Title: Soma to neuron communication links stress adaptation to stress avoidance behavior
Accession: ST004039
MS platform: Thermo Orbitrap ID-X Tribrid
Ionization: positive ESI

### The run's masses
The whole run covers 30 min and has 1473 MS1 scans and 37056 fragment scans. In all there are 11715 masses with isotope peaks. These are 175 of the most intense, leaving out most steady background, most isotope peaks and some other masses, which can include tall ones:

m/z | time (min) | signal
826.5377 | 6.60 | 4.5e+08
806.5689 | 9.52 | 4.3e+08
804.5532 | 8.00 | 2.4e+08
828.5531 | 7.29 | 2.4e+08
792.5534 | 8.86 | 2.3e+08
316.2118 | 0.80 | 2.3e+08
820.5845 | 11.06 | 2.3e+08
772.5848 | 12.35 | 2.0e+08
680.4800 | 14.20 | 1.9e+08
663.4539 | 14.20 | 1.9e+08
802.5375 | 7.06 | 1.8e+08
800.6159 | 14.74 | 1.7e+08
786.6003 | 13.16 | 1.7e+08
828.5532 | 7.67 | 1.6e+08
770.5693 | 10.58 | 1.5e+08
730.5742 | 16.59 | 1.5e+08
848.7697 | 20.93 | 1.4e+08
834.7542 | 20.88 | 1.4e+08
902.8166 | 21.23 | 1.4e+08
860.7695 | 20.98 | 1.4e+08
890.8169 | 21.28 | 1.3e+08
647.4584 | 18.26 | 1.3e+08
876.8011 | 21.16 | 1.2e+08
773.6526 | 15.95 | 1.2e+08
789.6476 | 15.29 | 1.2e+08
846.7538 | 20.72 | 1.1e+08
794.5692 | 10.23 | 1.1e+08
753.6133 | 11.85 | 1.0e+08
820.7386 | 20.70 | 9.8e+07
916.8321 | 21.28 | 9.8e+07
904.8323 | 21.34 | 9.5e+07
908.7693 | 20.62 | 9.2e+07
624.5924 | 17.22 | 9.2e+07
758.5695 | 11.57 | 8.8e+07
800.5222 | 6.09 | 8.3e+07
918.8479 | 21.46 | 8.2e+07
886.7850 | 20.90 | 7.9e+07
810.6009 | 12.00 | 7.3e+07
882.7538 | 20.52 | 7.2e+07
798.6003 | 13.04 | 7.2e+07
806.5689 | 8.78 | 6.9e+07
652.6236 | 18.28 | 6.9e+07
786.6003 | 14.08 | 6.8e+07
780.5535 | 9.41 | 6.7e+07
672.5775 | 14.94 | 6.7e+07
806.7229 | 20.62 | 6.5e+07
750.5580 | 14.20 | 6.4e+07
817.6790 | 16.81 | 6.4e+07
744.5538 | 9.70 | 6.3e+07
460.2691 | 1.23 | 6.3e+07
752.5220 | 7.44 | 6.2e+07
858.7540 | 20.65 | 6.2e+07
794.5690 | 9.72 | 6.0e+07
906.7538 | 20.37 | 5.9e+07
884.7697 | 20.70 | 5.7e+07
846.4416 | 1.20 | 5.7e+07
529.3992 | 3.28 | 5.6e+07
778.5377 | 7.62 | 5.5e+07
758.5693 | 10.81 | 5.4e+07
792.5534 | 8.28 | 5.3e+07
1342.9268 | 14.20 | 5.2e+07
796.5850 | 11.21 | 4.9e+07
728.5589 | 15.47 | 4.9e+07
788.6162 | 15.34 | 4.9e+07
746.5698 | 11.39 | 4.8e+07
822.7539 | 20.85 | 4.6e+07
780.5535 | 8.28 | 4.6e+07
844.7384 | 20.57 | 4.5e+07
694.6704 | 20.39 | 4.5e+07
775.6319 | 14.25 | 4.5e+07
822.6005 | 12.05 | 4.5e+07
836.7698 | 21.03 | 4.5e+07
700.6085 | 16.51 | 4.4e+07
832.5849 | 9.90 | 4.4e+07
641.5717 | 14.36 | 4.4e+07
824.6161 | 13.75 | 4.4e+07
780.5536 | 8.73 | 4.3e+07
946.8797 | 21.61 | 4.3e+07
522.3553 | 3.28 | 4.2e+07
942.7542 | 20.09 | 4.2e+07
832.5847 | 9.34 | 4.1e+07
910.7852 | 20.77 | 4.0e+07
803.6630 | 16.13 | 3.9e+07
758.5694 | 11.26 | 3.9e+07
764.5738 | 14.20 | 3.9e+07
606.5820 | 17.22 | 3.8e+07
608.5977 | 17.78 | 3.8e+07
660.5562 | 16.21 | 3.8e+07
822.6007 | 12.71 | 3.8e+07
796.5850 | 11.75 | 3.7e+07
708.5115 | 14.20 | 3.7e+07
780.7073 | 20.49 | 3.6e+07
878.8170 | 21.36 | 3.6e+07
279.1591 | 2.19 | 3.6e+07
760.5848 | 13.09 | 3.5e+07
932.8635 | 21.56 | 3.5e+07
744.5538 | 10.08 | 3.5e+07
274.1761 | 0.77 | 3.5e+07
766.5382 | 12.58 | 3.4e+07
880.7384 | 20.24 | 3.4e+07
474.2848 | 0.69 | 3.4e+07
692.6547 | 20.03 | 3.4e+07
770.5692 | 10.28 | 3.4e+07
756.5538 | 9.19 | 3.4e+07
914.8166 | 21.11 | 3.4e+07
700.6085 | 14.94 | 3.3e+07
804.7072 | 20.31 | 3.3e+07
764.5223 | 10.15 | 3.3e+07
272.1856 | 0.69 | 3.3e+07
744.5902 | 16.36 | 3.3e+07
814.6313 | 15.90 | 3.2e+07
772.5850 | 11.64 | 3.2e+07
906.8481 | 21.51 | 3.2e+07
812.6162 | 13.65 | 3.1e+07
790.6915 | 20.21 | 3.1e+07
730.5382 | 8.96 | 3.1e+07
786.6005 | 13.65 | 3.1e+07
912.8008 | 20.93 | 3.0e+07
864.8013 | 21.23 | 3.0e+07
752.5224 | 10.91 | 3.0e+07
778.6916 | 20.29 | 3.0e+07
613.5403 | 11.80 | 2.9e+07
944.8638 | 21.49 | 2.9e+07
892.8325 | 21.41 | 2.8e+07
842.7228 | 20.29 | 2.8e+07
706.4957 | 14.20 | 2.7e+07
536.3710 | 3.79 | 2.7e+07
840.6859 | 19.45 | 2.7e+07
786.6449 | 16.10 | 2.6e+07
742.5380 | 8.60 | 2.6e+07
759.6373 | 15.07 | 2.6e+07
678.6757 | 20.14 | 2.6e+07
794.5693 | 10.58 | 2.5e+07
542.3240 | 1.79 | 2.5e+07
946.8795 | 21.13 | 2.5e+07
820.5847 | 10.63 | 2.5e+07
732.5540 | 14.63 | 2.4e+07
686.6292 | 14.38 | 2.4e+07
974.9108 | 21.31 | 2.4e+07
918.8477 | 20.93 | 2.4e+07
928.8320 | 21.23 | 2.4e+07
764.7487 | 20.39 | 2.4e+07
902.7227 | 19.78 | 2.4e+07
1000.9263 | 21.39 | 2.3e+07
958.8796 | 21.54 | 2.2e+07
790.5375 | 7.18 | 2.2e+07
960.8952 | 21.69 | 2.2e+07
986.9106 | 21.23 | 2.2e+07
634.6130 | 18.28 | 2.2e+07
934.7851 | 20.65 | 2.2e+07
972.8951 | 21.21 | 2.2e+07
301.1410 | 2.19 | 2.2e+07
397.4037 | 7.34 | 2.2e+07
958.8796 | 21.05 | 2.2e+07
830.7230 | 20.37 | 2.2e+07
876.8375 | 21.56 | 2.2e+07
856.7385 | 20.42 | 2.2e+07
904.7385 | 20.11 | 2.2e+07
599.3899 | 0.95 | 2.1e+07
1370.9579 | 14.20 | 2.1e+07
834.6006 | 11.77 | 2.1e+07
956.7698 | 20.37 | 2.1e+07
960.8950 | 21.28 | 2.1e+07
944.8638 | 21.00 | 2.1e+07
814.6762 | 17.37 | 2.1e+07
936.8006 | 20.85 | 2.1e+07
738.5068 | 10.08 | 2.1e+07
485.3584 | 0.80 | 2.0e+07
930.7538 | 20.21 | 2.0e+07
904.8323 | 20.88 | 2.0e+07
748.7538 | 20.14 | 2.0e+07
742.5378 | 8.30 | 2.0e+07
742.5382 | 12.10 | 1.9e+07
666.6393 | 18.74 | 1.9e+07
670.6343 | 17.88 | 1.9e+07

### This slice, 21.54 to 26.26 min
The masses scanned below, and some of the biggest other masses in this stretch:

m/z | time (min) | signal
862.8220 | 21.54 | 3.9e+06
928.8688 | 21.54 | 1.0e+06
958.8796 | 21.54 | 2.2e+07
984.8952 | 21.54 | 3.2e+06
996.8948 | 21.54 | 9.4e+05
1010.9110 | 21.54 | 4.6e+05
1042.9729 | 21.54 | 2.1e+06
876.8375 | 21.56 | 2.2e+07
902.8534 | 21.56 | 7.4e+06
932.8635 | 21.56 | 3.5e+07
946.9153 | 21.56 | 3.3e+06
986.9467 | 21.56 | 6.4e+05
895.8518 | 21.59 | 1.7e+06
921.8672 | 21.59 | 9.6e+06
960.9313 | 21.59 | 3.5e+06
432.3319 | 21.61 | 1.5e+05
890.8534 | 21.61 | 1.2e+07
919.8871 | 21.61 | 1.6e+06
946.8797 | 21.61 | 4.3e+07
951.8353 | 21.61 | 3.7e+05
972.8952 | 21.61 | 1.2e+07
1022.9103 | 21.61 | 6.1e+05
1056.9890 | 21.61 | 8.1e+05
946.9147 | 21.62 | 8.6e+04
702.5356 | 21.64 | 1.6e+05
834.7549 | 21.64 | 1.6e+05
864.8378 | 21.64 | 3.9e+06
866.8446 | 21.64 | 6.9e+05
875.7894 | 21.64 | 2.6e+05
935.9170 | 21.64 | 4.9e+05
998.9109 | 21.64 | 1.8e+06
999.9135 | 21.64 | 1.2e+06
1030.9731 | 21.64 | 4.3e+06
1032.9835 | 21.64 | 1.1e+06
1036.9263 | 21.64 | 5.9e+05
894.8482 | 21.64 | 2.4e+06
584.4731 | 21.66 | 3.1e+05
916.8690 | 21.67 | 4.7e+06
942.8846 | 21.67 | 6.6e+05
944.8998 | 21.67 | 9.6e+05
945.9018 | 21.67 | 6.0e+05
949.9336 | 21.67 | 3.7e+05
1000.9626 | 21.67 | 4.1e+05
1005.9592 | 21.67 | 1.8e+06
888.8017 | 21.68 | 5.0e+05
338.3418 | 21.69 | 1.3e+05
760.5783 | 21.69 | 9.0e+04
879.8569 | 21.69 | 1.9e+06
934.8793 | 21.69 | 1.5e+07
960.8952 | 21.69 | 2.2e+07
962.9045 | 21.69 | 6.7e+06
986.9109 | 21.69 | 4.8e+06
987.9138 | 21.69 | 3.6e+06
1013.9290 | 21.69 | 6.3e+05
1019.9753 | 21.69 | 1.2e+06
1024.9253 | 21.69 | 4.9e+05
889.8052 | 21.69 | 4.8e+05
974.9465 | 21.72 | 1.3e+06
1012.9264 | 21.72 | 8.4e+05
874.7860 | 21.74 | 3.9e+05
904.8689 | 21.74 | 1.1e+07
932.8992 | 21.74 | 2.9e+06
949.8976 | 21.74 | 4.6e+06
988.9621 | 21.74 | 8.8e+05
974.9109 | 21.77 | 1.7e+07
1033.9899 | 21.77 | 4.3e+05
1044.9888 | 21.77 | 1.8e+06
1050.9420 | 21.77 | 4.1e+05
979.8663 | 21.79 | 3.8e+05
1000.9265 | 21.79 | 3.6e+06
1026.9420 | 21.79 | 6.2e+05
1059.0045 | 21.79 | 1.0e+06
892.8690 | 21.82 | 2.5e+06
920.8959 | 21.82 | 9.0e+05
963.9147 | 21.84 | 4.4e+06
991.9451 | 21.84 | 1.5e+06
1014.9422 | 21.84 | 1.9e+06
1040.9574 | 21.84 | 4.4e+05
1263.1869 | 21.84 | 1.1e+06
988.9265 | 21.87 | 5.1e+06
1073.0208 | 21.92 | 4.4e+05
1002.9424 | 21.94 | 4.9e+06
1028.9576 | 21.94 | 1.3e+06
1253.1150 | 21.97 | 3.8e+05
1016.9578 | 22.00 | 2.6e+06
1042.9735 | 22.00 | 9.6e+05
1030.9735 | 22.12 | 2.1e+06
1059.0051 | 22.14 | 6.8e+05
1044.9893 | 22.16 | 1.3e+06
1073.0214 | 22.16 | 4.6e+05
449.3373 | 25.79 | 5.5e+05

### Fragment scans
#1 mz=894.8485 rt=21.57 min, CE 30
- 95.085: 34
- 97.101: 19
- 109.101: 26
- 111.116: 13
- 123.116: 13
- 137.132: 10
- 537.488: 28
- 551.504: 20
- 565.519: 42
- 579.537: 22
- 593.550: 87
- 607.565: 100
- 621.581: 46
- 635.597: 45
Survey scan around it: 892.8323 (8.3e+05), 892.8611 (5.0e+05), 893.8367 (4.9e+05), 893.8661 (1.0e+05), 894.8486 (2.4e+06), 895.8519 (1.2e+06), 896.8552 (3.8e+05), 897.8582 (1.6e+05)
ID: triacylglycerol; TG 53:0; C56H108O6; [M+NH4]+.
Peak formulas, by exact mass: 95.085 C7H11+; 97.101 C7H13+; 109.101 C8H13+; 111.116 C8H15+; 123.116 C9H15+; 137.132 C10H17+; 537.488 C34H65O4+; 551.504 C35H67O4+; 565.519 C36H69O4+; 593.550 C38H73O4+; 607.565 C39H75O4+; 621.581 C40H77O4+; 635.597 C41H79O4+

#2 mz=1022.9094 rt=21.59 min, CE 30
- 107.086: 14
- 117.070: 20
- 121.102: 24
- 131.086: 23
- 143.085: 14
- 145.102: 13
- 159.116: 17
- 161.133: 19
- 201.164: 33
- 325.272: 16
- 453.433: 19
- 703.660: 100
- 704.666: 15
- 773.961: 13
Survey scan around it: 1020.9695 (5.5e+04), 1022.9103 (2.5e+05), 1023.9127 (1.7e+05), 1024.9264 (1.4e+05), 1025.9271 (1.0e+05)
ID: Tentative composition C66H120NO6+.
Peak formulas, by exact mass: 107.086 C8H11+; 117.070 C9H9+; 121.102 C9H13+; 131.086 C10H11+; 143.085 C11H11+; 145.102 C11H13+; 159.116 C12H15+; 161.133 C12H17+; 201.164 C15H21+; 325.272 C20H37O3+; 453.433 C32H55N+•; 703.660 C46H87O4+

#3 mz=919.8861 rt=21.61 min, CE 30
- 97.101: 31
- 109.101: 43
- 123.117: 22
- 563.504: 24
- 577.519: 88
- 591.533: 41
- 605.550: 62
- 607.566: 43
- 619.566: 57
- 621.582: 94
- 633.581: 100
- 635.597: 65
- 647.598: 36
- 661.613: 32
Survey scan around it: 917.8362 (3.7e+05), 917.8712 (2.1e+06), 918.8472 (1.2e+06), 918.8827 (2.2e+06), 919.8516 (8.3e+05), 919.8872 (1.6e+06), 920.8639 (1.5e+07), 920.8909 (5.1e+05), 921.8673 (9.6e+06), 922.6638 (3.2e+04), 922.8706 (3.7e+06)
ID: Tentative composition C59H116NO5+.

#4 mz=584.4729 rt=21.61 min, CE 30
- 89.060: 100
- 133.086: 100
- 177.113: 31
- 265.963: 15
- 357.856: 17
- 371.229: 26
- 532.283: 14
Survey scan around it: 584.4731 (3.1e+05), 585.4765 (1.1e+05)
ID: Likely formula C30H62O9 ([M+NH4]+, ion C30H66NO9+). A better scan would help confirm this.
Ranked candidates for C30H62O9 [M+NH4]+: 33% CCCCCCCCCCCCCCOCCOCCOCCOCCOCCOCCOCCOCCO; 4% CCCCCCCCOCCOCCOCCOCCOCCOCCOCCOCCOCCCCCC; 63% something else
Peak formulas, by exact mass: 89.060 C4H9O2+; 133.086 C6H13O3+; 177.113 C8H17O4+

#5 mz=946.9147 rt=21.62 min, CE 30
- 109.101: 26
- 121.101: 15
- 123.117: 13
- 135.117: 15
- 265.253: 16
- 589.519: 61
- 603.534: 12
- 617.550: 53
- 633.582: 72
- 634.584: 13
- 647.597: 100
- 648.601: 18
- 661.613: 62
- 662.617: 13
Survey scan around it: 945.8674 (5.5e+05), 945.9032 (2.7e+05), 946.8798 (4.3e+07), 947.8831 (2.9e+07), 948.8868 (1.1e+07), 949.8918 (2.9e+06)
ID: Tentative composition C61H120NO5+. Another ion of the same compound would help confirm this.
Peak formulas, by exact mass: 109.101 C8H13+; 121.101 C9H13+; 123.117 C9H15+; 135.117 C10H15+; 265.253 C18H33O+; 633.582 C41H77O4+; 647.597 C42H79O4+; 661.613 C43H81O4+

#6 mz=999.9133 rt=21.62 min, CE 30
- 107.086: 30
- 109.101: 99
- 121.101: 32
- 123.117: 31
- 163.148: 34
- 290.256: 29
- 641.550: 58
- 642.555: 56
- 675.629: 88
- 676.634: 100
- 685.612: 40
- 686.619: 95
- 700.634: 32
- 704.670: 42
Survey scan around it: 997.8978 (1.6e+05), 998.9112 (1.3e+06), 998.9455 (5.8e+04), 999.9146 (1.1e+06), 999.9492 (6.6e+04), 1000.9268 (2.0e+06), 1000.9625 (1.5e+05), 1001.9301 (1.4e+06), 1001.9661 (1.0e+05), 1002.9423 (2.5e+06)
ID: Tentative composition C64H120NO6+.

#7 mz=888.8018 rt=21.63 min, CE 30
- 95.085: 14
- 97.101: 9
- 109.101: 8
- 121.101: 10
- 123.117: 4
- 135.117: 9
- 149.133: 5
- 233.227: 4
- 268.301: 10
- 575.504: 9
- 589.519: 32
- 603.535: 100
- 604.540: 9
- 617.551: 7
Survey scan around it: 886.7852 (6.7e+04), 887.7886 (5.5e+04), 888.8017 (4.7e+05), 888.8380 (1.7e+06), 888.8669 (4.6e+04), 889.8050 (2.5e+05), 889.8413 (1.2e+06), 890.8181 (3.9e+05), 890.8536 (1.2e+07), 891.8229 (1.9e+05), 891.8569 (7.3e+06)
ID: Tentative: TG 53:3 (C56H102O6, [M+NH4]+).
Peak formulas, by exact mass: 95.085 C7H11+; 97.101 C7H13+; 109.101 C8H13+; 121.101 C9H13+; 123.117 C9H15+; 135.117 C10H15+; 149.133 C11H17+; 233.227 C17H29+; 589.519 C38H69O4+; 603.535 C39H71O4+; 617.551 C40H73O4+

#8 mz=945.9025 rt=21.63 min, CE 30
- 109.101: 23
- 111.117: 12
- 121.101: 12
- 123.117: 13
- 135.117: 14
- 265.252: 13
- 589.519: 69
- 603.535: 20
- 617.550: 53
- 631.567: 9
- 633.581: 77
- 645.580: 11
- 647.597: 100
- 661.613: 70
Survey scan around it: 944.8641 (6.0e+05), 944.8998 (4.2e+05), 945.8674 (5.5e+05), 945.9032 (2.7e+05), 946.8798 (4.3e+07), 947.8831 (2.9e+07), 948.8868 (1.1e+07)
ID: Tentative composition C61H118NO5+. The spectrum may be mixed.

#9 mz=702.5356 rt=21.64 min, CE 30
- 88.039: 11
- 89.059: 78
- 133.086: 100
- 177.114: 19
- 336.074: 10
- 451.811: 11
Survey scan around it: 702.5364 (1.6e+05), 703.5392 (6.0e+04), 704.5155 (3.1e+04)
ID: Likely formula C35H72O12 ([M+NH4]+, ion C35H76NO12+). Class: Organooxygen compounds.
Ranked candidates for C35H72O12 [M+NH4]+: 46% CCCCCCCCCCCCCOCCOCCOCCOCCOCCOCCOCCOCCOCCOCCOCCO; 4% CC(C)CCCCCCCCCCOCCOCCOCCOCCOCCOCCOCCOCCOCCOCCOCCO; 50% something else
Peak formulas, by exact mass: 89.059 C4H9O2+; 133.086 C6H13O3+; 177.114 C11H15NO+•

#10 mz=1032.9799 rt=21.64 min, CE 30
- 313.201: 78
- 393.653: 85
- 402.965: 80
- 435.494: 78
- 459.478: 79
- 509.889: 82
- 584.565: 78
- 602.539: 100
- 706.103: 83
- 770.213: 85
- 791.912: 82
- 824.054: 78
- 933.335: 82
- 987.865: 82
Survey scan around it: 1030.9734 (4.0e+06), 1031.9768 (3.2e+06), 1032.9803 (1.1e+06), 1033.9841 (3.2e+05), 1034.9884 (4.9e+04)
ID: Tentative composition C66H128NO6+. The selected precursor is its M+2 isotope peak.

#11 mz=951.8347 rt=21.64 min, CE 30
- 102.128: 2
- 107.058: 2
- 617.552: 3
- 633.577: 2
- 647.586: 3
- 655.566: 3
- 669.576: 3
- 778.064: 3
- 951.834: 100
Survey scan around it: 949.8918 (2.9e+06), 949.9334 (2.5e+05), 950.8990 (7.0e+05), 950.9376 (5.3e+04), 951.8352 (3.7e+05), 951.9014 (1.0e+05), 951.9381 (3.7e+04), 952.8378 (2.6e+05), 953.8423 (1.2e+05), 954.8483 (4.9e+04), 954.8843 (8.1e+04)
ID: Tentative composition C60H112NaO6+.

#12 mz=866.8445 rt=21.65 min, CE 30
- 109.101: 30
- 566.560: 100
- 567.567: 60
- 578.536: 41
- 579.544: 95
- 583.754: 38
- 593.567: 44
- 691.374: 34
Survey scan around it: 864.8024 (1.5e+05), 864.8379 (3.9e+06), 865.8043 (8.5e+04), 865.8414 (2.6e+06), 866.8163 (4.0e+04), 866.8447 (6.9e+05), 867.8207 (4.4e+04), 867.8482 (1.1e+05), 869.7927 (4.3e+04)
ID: Tentative composition C55H110NO5+. The selected precursor is its M+2 isotope peak.

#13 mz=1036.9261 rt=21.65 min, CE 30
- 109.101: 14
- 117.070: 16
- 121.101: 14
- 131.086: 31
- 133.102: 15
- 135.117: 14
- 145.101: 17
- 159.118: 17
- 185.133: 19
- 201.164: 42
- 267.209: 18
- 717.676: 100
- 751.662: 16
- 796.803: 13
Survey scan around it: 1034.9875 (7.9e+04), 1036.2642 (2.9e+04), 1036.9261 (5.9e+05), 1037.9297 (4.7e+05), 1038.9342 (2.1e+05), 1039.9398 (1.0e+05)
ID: Tentative composition C67H122NO6+.
Peak formulas, by exact mass: 109.101 C8H13+; 117.070 C9H9+; 121.101 C9H13+; 131.086 C10H11+; 133.102 C10H13+; 135.117 C10H15+; 145.101 C11H13+; 185.133 C14H17+; 201.164 C15H21+; 267.209 C20H27+; 717.676 C47H89O4+; 796.803 C55H104O2+•

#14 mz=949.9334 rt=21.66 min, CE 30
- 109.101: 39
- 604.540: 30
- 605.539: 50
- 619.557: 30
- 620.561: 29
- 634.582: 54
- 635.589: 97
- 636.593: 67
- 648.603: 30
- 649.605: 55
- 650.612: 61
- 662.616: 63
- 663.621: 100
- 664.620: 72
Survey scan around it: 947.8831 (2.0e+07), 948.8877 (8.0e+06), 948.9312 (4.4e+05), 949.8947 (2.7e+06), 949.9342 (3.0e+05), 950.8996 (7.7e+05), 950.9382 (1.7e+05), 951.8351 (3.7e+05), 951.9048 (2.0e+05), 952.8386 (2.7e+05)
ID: Fragments with one fitting formula: 109.101 C8H13+. The spectrum may be mixed.

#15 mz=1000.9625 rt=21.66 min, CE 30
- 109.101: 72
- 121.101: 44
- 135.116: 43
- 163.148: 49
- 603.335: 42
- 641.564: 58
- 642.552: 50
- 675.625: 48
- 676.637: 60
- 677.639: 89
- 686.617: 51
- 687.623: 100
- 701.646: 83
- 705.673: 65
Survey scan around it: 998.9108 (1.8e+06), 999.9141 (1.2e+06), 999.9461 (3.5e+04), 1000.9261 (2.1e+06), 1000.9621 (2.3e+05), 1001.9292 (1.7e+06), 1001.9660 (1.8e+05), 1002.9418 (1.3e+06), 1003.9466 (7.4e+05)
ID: Composition C65H126NO5+; not identified further. A better scan would help confirm this. The spectrum may be mixed.

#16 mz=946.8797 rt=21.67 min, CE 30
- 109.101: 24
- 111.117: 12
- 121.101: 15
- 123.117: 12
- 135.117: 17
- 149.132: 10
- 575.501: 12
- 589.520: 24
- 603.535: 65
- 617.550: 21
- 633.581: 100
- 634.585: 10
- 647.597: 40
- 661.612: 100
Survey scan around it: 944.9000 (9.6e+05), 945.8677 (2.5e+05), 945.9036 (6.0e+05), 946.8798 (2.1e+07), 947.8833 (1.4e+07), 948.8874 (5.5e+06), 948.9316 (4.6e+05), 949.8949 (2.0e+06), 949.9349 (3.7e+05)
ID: Level 3: TG 57:2 | C60H112O6 | [M+NH4]+. Only the total of carbons and double bonds is known.
Peak formulas, by exact mass: 109.101 C8H13+; 111.117 C8H15+; 121.101 C9H13+; 123.117 C9H15+; 135.117 C10H15+; 149.132 C11H17+; 575.501 C37H67O4+; 589.520 C38H69O4+; 603.535 C39H71O4+; 617.550 C40H73O4+; 633.581 C41H77O4+; 647.597 C42H79O4+; 661.612 C43H81O4+

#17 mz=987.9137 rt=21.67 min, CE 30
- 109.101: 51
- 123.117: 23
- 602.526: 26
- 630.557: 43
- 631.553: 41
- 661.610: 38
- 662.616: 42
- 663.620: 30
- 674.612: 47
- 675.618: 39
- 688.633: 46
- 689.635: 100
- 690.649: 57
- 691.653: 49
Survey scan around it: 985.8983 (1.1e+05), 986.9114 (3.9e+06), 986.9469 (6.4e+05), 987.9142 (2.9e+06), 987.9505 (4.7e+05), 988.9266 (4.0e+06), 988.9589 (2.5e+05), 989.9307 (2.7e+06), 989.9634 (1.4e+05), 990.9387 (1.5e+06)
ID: Composition C63H120NO6+; not identified further. The selected precursor is its M+1 isotope peak.

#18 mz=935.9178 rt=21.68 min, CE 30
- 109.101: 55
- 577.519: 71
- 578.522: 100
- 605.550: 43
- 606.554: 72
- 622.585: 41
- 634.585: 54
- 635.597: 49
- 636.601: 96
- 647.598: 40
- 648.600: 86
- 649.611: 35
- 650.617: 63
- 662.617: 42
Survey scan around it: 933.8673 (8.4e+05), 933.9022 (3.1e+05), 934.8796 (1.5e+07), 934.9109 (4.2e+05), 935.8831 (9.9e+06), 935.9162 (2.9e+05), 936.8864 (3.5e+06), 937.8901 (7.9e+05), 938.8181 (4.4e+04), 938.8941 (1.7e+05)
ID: Fragments with one fitting formula: 109.101 C8H13+. The spectrum may be mixed.

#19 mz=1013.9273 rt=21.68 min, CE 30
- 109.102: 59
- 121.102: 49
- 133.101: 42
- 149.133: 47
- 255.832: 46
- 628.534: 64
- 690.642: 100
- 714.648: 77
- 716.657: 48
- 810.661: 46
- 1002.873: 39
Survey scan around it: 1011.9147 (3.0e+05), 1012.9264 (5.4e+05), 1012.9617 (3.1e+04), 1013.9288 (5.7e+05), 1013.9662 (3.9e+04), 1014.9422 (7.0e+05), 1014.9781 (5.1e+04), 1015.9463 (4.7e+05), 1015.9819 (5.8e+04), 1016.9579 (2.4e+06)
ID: Composition C65H122NO6+; not identified further. The selected precursor is its M+1 isotope peak.

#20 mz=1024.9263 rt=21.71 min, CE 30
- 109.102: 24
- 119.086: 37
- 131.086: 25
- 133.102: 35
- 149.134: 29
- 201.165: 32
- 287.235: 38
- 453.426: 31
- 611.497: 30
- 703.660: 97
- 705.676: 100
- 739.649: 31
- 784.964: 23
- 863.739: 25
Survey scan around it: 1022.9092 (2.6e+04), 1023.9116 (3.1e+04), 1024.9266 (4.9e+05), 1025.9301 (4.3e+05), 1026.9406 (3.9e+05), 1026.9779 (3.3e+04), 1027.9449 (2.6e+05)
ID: Tentative composition C66H122NO6+.
Peak formulas, by exact mass: 109.102 C8H13+; 119.086 C9H11+; 131.086 C10H11+; 133.102 C10H13+; 703.660 C46H87O4+; 705.676 C46H89O4+

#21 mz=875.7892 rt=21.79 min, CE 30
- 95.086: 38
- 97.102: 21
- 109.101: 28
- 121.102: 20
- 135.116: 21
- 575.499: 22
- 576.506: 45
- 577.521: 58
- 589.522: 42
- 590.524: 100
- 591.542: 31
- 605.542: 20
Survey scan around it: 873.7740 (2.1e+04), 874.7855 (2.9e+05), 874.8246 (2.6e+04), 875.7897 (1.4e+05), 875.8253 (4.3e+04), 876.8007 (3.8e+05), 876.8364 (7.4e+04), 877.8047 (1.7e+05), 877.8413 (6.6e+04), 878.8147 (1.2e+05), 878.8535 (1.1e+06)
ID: Composition C55H104NO6+; not identified further. The selected precursor is its M+1 isotope peak.

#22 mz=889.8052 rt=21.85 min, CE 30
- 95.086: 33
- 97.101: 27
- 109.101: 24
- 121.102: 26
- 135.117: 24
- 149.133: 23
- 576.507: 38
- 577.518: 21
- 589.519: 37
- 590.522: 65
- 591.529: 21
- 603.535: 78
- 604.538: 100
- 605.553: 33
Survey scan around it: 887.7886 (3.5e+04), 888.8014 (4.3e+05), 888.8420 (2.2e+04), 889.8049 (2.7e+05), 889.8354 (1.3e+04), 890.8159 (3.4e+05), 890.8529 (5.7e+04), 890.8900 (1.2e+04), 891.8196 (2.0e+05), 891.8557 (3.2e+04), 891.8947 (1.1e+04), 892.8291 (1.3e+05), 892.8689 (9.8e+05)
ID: Composition C56H106NO6+; not identified further. The selected precursor is its M+1 isotope peak.

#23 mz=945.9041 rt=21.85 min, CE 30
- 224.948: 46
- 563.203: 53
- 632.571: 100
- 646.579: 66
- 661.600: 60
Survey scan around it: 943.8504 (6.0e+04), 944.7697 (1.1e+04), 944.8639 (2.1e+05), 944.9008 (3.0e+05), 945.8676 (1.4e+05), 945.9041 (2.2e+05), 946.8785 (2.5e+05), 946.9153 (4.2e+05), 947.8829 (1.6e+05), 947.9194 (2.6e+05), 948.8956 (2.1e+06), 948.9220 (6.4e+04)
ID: Tentative composition C61H118NO5+. The selected precursor is its M+1 isotope peak.

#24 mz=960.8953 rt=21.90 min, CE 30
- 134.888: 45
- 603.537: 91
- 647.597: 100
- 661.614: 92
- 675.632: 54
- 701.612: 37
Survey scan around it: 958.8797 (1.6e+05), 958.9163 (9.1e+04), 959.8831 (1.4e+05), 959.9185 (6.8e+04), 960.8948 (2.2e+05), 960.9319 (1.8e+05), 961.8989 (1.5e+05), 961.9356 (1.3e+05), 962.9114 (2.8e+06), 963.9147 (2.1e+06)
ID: [M+NH4]+ of TG 58:2, C61H114O6 (rule-based lipid annotation).
Peak formulas, by exact mass: 647.597 C42H79O4+

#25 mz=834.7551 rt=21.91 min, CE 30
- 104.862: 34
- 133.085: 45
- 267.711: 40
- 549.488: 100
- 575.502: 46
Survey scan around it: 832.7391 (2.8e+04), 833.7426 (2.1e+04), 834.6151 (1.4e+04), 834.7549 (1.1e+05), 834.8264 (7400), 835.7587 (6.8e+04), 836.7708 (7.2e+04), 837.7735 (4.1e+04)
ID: Level 3: TG 49:2 | C52H96O6 | [M+NH4]+. Only the total of carbons and double bonds is known.
Peak formulas, by exact mass: 549.488 C35H65O4+; 575.502 C37H67O4+

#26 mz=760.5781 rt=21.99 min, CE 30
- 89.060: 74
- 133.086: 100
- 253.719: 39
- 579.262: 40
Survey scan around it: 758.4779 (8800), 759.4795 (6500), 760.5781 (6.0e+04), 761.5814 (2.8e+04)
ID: Likely formula C38H78O13 ([M+NH4]+, ion C38H82NO13+).
Ranked candidates for C38H78O13 [M+NH4]+: 18% CCCCCCCCCCCCCCOCCOCCOCCOCCOCCOCCOCCOCCOCCOCCOCCOCCO; 5% CCCCCCCCOCCOCCOCCOCCOCCOCCOCCOCCOCCOCCOCCOCCOCCCCCC; 5% CCCCCCCOCCOCCOCCOCCOCCOCCOCCOCCOCCOCCOCCOCCOCCCCCCC; 72% something else
Peak formulas, by exact mass: 89.060 C4H9O2+; 133.086 C6H13O3+

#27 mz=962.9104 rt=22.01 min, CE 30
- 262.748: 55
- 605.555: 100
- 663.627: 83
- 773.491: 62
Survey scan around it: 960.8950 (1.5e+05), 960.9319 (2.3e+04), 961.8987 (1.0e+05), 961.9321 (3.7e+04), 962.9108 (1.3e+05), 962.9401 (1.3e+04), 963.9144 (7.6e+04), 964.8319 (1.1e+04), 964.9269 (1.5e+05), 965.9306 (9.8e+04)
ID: Tentative composition C61H120NO6+.

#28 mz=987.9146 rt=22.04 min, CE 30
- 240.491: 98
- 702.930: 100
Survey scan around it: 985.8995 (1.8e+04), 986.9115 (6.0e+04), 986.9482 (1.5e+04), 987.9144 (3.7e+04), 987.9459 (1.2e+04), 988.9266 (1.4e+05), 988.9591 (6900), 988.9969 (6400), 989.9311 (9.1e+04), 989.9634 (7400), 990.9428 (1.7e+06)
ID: Tentative composition C63H120NO6+. The selected precursor is its M+1 isotope peak.

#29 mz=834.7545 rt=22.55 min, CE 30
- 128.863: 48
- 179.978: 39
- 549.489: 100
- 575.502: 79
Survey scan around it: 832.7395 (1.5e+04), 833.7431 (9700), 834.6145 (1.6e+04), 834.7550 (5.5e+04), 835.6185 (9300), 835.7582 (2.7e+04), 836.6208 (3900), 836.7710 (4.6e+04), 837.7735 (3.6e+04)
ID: Composition C52H100NO6+; not identified further.

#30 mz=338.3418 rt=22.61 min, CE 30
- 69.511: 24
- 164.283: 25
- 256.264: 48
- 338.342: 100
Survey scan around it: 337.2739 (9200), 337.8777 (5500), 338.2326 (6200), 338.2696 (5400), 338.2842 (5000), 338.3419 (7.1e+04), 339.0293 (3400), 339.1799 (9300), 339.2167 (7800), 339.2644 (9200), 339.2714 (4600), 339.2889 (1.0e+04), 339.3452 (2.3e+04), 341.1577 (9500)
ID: Composition C22H44NO+; not identified further. A better scan would help confirm this.

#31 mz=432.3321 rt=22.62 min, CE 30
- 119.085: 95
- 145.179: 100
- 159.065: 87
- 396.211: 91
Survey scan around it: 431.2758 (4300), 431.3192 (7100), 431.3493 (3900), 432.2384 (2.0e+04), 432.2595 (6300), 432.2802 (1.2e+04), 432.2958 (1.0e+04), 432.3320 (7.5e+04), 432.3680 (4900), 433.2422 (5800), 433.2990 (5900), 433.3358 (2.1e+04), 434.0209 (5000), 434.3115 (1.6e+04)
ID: Tentative composition C23H46NO6+. A better scan would help confirm this. Some main peaks are unassigned, so the spectrum may be mixed.

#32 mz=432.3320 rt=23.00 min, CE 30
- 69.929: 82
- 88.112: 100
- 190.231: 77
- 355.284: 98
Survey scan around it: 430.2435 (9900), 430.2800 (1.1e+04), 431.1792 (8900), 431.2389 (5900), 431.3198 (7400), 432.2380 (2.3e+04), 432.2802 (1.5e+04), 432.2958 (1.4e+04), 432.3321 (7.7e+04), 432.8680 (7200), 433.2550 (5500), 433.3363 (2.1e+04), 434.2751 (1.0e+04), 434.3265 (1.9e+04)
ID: Tentative composition C23H46NO6+. A better scan would help confirm this.
Peak formulas, by exact mass: 88.112 C5H14N+; 355.284 C21H39O4+

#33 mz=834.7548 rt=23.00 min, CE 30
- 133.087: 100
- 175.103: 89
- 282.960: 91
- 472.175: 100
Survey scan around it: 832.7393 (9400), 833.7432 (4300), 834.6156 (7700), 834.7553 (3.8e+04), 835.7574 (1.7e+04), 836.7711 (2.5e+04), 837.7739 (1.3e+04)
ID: Tentative composition C52H100NO6+. A better scan would help confirm this. Some main peaks are unassigned, so the spectrum may be mixed.

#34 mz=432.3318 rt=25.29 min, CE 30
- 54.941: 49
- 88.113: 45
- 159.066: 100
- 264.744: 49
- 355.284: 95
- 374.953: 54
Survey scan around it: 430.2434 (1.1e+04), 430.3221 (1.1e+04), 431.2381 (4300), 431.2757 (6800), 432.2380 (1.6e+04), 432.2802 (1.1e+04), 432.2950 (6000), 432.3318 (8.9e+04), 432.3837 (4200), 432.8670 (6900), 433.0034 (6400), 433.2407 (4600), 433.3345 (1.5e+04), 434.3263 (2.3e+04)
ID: Composition C23H46NO6+; not identified further.
Peak formulas, by exact mass: 159.066 C7H11O4+; 355.284 C21H39O4+

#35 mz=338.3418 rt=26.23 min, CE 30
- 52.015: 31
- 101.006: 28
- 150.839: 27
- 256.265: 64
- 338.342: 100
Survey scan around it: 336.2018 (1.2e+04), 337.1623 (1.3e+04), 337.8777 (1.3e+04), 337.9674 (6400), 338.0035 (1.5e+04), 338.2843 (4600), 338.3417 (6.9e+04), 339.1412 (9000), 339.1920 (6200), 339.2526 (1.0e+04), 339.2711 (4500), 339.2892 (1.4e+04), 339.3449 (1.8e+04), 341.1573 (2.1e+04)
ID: Composition C22H44NO+; not identified further. A better scan would help confirm this.

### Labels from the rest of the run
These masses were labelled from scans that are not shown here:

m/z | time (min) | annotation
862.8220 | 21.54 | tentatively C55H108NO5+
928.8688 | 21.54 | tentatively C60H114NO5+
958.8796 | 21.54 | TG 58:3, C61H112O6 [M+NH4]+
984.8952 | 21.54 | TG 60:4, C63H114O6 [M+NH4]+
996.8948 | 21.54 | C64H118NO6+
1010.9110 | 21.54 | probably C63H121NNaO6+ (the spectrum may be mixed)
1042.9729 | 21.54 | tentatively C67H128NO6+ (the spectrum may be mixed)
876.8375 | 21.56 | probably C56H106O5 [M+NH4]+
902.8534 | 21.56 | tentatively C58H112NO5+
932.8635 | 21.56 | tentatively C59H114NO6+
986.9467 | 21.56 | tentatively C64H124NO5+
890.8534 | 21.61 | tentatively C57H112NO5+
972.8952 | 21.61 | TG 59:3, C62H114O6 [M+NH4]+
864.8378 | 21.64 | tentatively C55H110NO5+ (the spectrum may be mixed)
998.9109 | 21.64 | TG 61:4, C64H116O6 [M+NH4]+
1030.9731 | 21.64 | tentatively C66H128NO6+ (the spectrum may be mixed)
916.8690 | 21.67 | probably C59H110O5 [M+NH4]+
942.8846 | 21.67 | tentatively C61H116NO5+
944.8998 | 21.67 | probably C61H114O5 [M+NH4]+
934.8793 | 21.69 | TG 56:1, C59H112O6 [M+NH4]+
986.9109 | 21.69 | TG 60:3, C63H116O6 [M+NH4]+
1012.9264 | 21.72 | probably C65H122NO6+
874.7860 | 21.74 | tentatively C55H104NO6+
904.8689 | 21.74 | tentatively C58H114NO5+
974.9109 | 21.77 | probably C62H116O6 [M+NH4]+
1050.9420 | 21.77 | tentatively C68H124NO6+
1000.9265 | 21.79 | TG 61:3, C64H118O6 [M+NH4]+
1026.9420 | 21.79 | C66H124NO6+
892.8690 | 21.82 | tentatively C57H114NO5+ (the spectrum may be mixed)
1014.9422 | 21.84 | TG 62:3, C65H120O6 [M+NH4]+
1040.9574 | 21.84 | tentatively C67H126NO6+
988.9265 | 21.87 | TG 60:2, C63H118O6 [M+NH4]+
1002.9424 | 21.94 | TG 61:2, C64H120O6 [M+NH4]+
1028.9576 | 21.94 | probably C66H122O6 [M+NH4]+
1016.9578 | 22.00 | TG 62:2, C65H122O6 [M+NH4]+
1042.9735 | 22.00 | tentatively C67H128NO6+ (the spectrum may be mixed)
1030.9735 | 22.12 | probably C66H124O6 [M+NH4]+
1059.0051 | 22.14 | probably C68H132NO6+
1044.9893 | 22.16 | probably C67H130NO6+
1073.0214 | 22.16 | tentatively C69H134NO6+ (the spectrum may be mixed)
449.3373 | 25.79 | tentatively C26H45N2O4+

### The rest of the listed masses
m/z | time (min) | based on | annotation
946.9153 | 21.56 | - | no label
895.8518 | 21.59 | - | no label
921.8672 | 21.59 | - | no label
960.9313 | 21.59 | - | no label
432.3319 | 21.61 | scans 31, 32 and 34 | tentatively C23H46NO6+ (the spectrum may be mixed)
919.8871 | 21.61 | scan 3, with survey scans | probably an isotope peak of 918.8823
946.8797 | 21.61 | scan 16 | TG 57:2, C60H112O6 [M+NH4]+
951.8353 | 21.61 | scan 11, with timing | probably [M+Na]+ of the molecule that gives 946.8797 (TG 57:2)
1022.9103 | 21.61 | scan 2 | tentatively C66H120NO6+
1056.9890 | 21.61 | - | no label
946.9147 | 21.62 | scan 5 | tentatively C61H120NO5+
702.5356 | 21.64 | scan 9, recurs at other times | probably C35H72O12 [M+NH4]+ (perhaps background, or a peak's tail)
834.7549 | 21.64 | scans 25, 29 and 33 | TG 49:2, C52H96O6 [M+NH4]+
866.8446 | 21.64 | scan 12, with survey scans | probably an isotope peak of 864.8378
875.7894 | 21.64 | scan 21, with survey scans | probably an isotope peak of 874.7860
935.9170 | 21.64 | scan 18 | no label
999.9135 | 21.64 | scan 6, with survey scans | probably an isotope peak of 998.9109
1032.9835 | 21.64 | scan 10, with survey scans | probably an isotope peak of 1030.9731
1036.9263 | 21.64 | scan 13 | tentatively C67H122NO6+
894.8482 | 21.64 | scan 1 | TG 53:0, C56H108O6 [M+NH4]+
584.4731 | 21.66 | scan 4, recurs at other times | probably C30H62O9 [M+NH4]+ (perhaps background, or a peak's tail)
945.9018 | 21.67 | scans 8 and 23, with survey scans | probably an isotope peak of 944.8998
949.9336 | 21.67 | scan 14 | no label
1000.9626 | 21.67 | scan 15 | probably C65H126NO5+ (the spectrum may be mixed)
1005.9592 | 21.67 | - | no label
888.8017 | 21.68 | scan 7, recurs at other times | tentatively TG 53:3 or an isomer, C56H102O6 [M+NH4]+ (perhaps background, or a peak's tail)
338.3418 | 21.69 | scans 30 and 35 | probably C22H44NO+
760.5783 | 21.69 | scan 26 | probably C38H78O13 [M+NH4]+
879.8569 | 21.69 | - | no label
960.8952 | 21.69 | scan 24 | TG 58:2, C61H114O6 [M+NH4]+
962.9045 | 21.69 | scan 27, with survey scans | probably an isotope peak of 960.8952, and not the ion that its scan alone suggests
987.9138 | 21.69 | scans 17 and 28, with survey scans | probably an isotope peak of 986.9109
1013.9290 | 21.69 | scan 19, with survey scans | probably an isotope peak of 1012.9264
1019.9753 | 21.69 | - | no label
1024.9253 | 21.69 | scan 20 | tentatively C66H122NO6+
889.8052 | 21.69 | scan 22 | perhaps an isotope peak of C56H106NO6+
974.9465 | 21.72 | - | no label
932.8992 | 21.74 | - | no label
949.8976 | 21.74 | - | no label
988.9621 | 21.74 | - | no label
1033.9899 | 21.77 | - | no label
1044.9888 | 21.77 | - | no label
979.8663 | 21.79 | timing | probably [M+Na]+ of the molecule that gives 974.9109 (C62H116O6)
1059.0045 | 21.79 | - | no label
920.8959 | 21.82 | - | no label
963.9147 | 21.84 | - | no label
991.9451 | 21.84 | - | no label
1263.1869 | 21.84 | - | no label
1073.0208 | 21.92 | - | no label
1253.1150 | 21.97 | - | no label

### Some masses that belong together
- At 21.61 min, 2 masses probably come from one molecule, TG 57:2 (C60H112O6): 946.8797 [M+NH4]+ and 951.8353 [M+Na]+.
- At 21.77 min, 2 masses probably come from one molecule, C62H116O6: 974.9109 [M+NH4]+ and 979.8663 [M+Na]+.